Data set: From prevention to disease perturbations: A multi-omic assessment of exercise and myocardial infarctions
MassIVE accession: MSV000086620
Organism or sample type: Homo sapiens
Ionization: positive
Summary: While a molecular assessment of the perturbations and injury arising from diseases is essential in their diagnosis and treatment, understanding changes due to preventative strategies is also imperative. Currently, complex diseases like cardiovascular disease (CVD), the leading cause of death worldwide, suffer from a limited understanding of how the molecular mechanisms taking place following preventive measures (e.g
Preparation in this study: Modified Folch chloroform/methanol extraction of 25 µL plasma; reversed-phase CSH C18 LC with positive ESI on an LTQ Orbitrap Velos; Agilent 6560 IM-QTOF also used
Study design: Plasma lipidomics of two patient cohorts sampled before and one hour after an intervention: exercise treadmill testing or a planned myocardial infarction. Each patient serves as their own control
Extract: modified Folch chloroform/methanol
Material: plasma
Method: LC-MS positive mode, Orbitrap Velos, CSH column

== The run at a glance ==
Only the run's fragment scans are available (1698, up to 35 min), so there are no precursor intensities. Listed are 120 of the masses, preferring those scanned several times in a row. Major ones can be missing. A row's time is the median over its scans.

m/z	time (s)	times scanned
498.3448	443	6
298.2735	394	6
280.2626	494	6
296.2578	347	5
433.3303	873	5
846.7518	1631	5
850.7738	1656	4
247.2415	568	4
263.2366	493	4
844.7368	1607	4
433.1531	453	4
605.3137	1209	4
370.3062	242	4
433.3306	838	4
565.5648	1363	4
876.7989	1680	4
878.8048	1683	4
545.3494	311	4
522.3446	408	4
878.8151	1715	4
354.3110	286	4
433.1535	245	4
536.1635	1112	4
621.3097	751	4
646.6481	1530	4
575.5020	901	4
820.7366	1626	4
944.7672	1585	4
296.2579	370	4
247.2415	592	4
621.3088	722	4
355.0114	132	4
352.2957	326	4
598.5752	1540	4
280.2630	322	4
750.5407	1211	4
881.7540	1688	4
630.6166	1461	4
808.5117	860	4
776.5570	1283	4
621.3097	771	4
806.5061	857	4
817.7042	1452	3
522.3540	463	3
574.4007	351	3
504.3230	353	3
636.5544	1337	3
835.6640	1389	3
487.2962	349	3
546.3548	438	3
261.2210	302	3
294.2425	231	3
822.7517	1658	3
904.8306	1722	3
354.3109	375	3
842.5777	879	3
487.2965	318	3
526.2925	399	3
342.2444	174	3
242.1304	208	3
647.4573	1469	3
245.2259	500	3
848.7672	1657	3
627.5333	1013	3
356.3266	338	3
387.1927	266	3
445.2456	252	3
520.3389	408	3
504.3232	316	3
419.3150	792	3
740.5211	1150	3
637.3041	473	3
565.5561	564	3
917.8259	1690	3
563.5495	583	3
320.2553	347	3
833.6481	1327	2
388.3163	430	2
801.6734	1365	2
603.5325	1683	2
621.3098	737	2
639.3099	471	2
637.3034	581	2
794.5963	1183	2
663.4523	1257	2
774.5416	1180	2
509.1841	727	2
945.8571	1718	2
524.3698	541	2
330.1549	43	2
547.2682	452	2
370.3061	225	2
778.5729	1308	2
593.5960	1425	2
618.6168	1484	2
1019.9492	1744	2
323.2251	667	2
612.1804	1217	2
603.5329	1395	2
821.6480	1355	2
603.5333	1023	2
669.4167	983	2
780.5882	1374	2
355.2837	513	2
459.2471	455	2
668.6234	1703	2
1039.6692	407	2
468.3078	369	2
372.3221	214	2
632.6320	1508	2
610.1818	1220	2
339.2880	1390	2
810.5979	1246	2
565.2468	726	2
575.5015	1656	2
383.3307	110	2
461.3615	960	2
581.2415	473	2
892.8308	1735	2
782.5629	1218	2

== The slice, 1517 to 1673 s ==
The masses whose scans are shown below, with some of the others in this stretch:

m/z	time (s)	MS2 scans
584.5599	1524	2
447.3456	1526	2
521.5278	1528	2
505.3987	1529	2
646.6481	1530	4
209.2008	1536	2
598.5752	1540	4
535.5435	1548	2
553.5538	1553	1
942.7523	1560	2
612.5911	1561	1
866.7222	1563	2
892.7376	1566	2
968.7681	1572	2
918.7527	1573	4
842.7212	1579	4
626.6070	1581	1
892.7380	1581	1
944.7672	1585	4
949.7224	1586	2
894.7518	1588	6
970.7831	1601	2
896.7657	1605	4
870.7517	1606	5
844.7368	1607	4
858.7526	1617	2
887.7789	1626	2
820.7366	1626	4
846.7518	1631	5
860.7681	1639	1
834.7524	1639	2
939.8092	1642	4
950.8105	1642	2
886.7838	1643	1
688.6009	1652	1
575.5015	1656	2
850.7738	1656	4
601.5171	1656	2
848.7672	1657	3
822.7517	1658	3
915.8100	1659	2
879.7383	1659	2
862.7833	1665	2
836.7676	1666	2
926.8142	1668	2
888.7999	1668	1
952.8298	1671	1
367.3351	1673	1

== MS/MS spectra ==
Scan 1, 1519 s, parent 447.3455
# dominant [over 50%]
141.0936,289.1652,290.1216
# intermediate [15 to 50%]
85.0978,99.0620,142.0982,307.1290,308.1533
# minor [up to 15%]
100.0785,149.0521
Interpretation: Tentative composition C28H47O4+. This scan alone may not settle the call. Much of the strong signal is not assigned to this ion.

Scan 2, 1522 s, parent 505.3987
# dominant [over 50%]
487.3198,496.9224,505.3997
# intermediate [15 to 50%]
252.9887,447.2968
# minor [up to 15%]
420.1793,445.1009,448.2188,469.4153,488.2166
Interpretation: Tentative composition C30H53N2O4+. This scan alone may not settle the call.

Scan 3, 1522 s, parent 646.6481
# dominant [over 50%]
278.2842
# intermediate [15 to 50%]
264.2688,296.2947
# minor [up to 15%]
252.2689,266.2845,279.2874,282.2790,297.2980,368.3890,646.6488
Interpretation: Ion formula C43H84NO2+; adduct and structure open. Estimated probability 0.99. Likely class: Sphingolipids.
Annotated peaks: 264.2688 C18H34N+; 266.2845 C18H36N+; 278.2842 C19H36N+; 296.2947 C19H38NO+; 646.6488 C43H84NO2+ precursor

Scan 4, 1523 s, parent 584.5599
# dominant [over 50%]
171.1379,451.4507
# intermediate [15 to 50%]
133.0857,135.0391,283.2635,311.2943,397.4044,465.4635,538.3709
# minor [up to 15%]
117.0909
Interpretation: Ion formula C36H74NO4+; adduct and structure open. Estimated probability 0.95. Likely class: Fatty Acyls.
Annotated peaks: 117.0909 C6H13O2+; 171.1379 C10H19O2+; 283.2635 C18H35O2+; 311.2943 C20H39O2+; 397.4044 C26H53O2+ (loss of C10H21NO2); 451.4507 C30H59O2+ (loss of C6H15NO2)

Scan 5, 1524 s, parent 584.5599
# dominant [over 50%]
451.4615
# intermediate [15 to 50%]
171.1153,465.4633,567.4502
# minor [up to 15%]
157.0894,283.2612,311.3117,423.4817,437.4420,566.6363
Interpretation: Tentative composition C36H74NO4+. This scan alone may not settle the call.

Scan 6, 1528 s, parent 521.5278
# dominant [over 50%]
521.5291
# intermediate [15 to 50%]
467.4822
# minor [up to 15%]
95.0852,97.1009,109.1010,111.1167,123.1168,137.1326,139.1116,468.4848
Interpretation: Tentative formulas, best first: C35H69O2+, score 0.88. If C35H69O2+: fragment formulas: 467.4822 C31H63O2+, 139.1116 C9H15O+, 137.1326 C10H17+, 123.1168 C9H15+, 111.1167 C8H15+, 109.1010 C8H13+, 97.1009 C7H13+, 95.0852 C7H11+.

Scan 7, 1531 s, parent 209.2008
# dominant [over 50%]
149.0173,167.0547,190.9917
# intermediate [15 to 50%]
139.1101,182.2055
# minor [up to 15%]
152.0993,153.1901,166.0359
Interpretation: Ion formula C13H25N2+; adduct and structure open. This scan alone may not settle the call. Much of the strong signal is not assigned to this ion.

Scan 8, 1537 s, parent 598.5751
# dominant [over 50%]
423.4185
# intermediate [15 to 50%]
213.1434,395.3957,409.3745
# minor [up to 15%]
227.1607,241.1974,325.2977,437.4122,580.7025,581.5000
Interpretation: Tentative composition C37H76NO4+.

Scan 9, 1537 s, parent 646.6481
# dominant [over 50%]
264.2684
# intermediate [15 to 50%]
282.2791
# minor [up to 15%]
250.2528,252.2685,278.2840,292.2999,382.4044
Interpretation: Level 3: Cer 18:1;O2/25:0 | C43H85NO3 | [M+H-H2O]+.
Annotated peaks: 252.2685 C17H34N+; 264.2684 C18H34N+; 278.2840 C19H36N+; 282.2791 C18H36NO+; 292.2999 C20H38N+

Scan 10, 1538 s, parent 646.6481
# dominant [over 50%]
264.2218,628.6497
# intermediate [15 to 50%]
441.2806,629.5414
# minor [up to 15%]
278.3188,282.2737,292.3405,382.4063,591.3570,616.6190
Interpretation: Ion formula C43H84NO2+; adduct and structure open. This scan alone may not settle the call. Much of the strong signal is not assigned to this ion.

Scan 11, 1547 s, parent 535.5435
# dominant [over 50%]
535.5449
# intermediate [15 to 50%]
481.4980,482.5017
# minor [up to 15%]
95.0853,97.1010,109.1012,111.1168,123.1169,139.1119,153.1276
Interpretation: Tentative composition C36H71O2+. This scan alone may not settle the call. Estimated probability 0.82.
Candidates for C36H70O2 [M+H]+, with the chance of each: octadecyl octadec-10-enoate, CCCCCCCC=CCCCCCCCCC(=O)OCCCCCCCCCCCCCCCCCC (0.04); tetradecyl (Z)-docos-13-enoate, CCCCCCCCC=CCCCCCCCCCCCC(=O)OCCCCCCCCCCCCCC (0.03); [(Z)-docos-13-enyl] tetradecanoate, CCCCCCCCC=CCCCCCCCCCCCCOC(=O)CCCCCCCCCCCCC (0.03); not listed (0.90)
Annotated peaks: 95.0853 C7H11+; 97.1010 C7H13+; 109.1012 C8H13+; 111.1168 C8H15+; 123.1169 C9H15+; 139.1119 C9H15O+; 153.1276 C10H17O+; 481.4980 C32H65O2+ (loss of C4H6); 535.5449 C36H71O2+ precursor

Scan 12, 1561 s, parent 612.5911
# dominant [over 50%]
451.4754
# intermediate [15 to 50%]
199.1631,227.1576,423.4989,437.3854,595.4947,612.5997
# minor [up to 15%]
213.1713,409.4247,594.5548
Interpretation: Tentative composition C38H78NO4+.

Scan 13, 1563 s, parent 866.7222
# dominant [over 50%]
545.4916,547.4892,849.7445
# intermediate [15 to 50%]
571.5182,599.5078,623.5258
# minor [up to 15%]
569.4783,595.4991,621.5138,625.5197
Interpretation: Tentative composition C55H96NO6+. Estimated probability 0.82. Likely class: Glycerolipids.
Annotated peaks: 545.4916 C36H65O3+; 547.4892 C39H63O+; 569.4783 C34H65O6+; 623.5258 C38H71O6+; 625.5197 C41H69O4+

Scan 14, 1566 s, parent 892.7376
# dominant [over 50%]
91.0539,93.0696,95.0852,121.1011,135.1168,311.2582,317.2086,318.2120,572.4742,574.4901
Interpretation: triacylglycerol; TG 54:8; C57H94O6; [M+NH4]+.
Annotated peaks: 91.0539 C7H7+; 93.0696 C7H9+; 95.0852 C7H11+; 121.1011 C9H13+; 135.1168 C10H15+; 311.2582 C19H35O3+

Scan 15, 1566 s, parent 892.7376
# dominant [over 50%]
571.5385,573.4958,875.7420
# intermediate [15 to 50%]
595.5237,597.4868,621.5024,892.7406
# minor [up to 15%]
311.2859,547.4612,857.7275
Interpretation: Tentative composition C57H98NO6+. This scan alone may not settle the call.

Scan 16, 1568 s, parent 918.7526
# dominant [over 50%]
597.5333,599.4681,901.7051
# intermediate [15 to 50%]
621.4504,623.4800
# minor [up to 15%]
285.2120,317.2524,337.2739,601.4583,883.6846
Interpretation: Tentative composition C59H100NO6+. Estimated probability 0.82. Likely class: Glycerolipids.
Annotated peaks: 337.2739 C21H37O3+; 599.4681 C38H63O5+; 621.4504 C40H61O5+

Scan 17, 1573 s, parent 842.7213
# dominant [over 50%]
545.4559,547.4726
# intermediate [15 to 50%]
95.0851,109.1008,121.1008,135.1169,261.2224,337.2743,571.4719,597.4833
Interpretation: triacylglycerol; TG 50:5; C53H92O6; [M+NH4]+. Only the total of carbons and double bonds is known.
Annotated peaks: 95.0851 C7H11+; 109.1008 C8H13+; 121.1008 C9H13+; 135.1169 C10H15+; 337.2743 C21H37O3+; 545.4559 C35H61O4+; 547.4726 C35H63O4+; 571.4719 C37H63O4+

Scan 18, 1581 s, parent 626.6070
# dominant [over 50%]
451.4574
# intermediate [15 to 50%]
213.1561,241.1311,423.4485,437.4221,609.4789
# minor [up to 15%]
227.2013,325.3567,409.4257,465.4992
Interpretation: Ion formula C39H80NO4+; adduct and structure open. This scan alone may not settle the call.

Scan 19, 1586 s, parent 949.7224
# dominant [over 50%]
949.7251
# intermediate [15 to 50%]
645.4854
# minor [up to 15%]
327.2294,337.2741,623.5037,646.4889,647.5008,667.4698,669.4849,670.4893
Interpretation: Tentative composition C61H98NaO6+.
Annotated peaks: 327.2294 C20H32NaO2+; 337.2741 C21H37O3+; 623.5037 C41H67O4+; 669.4849 C43H66NaO4+; 949.7251 C61H98NaO6+ precursor

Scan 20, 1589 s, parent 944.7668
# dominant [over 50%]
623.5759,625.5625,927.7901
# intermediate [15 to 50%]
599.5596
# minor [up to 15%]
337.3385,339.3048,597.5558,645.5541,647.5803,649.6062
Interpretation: Ion formula C61H102NO6+; adduct and structure open. This scan alone may not settle the call. Estimated probability 0.92.
Annotated peaks: 339.3048 C25H39+; 599.5596 C37H75O5+; 623.5759 C43H75O2+

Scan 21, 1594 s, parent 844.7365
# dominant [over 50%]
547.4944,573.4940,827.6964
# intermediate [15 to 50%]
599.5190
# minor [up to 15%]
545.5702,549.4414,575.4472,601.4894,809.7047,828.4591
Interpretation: Ion formula C53H98NO6+; adduct and structure open. This scan alone may not settle the call.

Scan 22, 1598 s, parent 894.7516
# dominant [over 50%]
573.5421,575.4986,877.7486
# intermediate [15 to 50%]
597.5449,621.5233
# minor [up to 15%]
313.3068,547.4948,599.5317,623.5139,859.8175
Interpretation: Ion formula C57H100NO6+; adduct and structure open.

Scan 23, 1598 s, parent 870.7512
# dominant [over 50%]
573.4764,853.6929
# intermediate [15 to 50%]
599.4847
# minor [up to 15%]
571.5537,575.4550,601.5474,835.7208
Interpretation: Tentative composition C55H100NO6+. Much of the strong signal is not assigned to this ion.

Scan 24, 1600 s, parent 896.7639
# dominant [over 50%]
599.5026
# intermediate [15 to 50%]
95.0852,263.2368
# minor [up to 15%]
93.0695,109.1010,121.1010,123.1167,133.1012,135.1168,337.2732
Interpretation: Level 3: TG 54:6 | C57H98O6 | [M+NH4]+.
Annotated peaks: 93.0695 C7H9+; 95.0852 C7H11+; 109.1010 C8H13+; 121.1010 C9H13+; 123.1167 C9H15+; 133.1012 C10H13+; 135.1168 C10H15+; 263.2368 C18H31O+; 337.2732 C21H37O3+; 599.5026 C39H67O4+

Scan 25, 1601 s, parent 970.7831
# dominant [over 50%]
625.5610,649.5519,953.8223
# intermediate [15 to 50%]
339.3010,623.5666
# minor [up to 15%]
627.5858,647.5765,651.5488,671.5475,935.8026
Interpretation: Ion formula C63H104NO6+; adduct and structure open.

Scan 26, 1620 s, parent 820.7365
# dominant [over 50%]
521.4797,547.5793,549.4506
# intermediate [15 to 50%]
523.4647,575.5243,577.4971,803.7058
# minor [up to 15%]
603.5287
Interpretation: Tentative composition C51H98NO6+. Estimated probability 0.79.
Annotated peaks: 547.5793 C38H75O+; 549.4506 C34H61O5+; 575.5243 C34H71O6+

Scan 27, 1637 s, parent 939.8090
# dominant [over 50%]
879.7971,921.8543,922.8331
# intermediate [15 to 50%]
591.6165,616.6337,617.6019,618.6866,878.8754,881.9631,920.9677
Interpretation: Tentative composition C59H107N2O6+. Another ion of the same compound would help confirm this.

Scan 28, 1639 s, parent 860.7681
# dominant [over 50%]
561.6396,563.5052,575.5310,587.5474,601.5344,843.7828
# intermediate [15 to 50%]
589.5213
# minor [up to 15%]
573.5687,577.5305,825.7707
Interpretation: Ion formula C54H102NO6+; adduct and structure open.

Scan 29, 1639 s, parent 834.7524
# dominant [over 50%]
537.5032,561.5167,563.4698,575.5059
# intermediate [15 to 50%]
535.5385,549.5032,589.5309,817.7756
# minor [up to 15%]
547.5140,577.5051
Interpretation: Ion formula C52H100NO6+; adduct and structure open.

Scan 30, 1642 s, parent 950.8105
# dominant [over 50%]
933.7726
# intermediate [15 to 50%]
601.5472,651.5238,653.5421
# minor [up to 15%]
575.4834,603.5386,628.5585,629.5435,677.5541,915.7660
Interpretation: Tentative composition C61H108NO6+. This scan alone may not settle the call.

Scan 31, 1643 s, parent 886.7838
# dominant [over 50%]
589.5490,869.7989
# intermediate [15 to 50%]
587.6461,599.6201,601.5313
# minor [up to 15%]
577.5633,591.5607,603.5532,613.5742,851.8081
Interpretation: Ion formula C56H104NO6+; adduct and structure open. This scan alone may not settle the call. Much of the strong signal is not assigned to this ion.

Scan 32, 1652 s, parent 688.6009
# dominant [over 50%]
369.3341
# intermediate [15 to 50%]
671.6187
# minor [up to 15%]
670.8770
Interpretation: Tentative composition C47H78NO2+. Much of the strong signal is not assigned to this ion.

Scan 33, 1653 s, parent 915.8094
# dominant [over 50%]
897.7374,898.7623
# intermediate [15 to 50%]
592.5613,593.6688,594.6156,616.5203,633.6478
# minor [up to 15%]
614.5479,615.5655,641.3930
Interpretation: Tentative composition C57H107N2O6+. Another ion of the same compound would help confirm this.

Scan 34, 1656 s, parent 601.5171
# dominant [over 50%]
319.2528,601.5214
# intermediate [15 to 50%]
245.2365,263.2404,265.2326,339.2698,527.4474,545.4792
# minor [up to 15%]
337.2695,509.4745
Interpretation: Tentative composition C39H69O4+. Much of the strong signal is not assigned to this ion.

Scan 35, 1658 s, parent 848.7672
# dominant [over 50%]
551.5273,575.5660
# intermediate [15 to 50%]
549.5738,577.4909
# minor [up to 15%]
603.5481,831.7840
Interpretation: Tentative composition C53H102NO6+. This scan alone may not settle the call.

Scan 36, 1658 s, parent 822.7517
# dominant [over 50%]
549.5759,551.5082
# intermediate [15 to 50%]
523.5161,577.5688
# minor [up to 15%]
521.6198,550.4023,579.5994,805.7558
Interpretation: Tentative composition C51H100NO6+.

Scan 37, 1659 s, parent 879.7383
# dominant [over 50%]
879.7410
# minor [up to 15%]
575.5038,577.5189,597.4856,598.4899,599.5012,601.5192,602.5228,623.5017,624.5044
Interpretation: Ion C55H100NaO6+, likely [M+Na]+ of C55H100O6; structure open. Estimated probability 0.99. Likely class: Glycerolipids.
Annotated peaks: 575.5038 C37H67O4+; 577.5189 C37H69O4+; 601.5192 C39H69O4+; 623.5017 C39H68NaO4+; 879.7410 C55H100NaO6+ precursor

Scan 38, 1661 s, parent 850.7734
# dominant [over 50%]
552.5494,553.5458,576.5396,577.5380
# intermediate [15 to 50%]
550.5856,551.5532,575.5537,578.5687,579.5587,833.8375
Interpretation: Tentative composition C53H102NO6+. The selected precursor is its M+2 isotope peak.

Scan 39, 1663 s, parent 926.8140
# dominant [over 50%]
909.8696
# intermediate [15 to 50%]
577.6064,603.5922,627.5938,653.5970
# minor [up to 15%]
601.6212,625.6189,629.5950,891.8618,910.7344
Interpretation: Tentative composition C59H108NO6+. This scan alone may not settle the call. Much of the strong signal is not assigned to this ion.

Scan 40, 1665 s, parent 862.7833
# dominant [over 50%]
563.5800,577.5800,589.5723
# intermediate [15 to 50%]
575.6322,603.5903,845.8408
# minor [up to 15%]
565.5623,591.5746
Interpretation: Ion formula C54H104NO6+; adduct and structure open. This scan alone may not settle the call.

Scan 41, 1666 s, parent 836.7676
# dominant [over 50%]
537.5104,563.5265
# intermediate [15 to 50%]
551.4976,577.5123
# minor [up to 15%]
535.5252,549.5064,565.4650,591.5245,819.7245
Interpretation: Ion formula C52H102NO6+; adduct and structure open. Estimated probability 0.96. Likely class: Glycerolipids. This scan alone may not settle the call.

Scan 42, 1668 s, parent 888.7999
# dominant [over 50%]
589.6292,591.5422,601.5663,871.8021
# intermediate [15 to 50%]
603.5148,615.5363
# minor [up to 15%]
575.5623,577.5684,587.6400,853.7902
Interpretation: Tentative composition C56H106NO6+.

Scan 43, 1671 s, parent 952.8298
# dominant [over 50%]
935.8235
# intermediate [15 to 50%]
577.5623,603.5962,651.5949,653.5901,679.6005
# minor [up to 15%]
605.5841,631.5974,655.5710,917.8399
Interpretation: Tentative composition C61H110NO6+. This scan alone may not settle the call.

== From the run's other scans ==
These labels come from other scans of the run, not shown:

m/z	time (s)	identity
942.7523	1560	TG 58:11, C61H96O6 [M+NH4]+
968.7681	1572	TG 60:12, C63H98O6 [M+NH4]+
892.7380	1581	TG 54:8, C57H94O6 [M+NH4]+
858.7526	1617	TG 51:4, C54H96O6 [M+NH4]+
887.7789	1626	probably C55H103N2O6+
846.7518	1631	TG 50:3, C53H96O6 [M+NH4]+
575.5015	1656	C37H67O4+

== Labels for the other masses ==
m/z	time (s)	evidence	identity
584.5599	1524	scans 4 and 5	C36H74NO4+
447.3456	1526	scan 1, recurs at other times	tentatively C28H47O4+ (the spectrum may be mixed) (perhaps background, or a peak's tail)
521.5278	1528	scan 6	not assigned
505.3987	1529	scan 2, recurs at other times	tentatively C30H53N2O4+ (perhaps background, or a peak's tail)
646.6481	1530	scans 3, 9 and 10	Cer 18:1;O2/25:0, C43H85NO3 [M+H-H2O]+
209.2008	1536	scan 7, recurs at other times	probably C13H25N2+ (the spectrum may be mixed) (perhaps background, or a peak's tail)
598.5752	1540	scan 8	tentatively C37H76NO4+
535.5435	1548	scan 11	tentatively C36H71O2+
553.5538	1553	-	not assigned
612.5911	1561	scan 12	tentatively C38H78NO4+
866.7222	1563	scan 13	tentatively C55H96NO6+
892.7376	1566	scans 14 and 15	TG 54:8, C57H94O6 [M+NH4]+
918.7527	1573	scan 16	tentatively C59H100NO6+
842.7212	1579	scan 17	TG 50:5, C53H92O6 [M+NH4]+
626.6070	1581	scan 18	probably C39H80NO4+
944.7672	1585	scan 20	probably C61H102NO6+
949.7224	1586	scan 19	tentatively C61H98NaO6+
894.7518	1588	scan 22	probably C57H100NO6+
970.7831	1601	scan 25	probably C63H104NO6+
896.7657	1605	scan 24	TG 54:6, C57H98O6 [M+NH4]+
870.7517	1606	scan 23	tentatively C55H100NO6+ (the spectrum may be mixed)
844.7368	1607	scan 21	probably C53H98NO6+
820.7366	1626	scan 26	tentatively C51H98NO6+
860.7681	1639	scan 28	probably C54H102NO6+
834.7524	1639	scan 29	probably C52H100NO6+
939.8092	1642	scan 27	tentatively C59H107N2O6+
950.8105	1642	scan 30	tentatively C61H108NO6+
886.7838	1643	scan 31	probably C56H104NO6+ (the spectrum may be mixed)
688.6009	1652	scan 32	tentatively C47H78NO2+ (the spectrum may be mixed)
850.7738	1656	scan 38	perhaps an isotope peak of C53H102NO6+
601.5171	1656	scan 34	tentatively C39H69O4+ (the spectrum may be mixed)
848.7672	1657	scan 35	tentatively C53H102NO6+
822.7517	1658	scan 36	tentatively C51H100NO6+
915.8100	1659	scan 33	tentatively C57H107N2O6+
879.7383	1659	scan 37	probably C55H100O6 [M+Na]+
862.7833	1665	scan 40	probably C54H104NO6+
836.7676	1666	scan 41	probably C52H102NO6+
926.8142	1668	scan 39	tentatively C59H108NO6+ (the spectrum may be mixed)
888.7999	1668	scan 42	tentatively C56H106NO6+
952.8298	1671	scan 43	tentatively C61H110NO6+
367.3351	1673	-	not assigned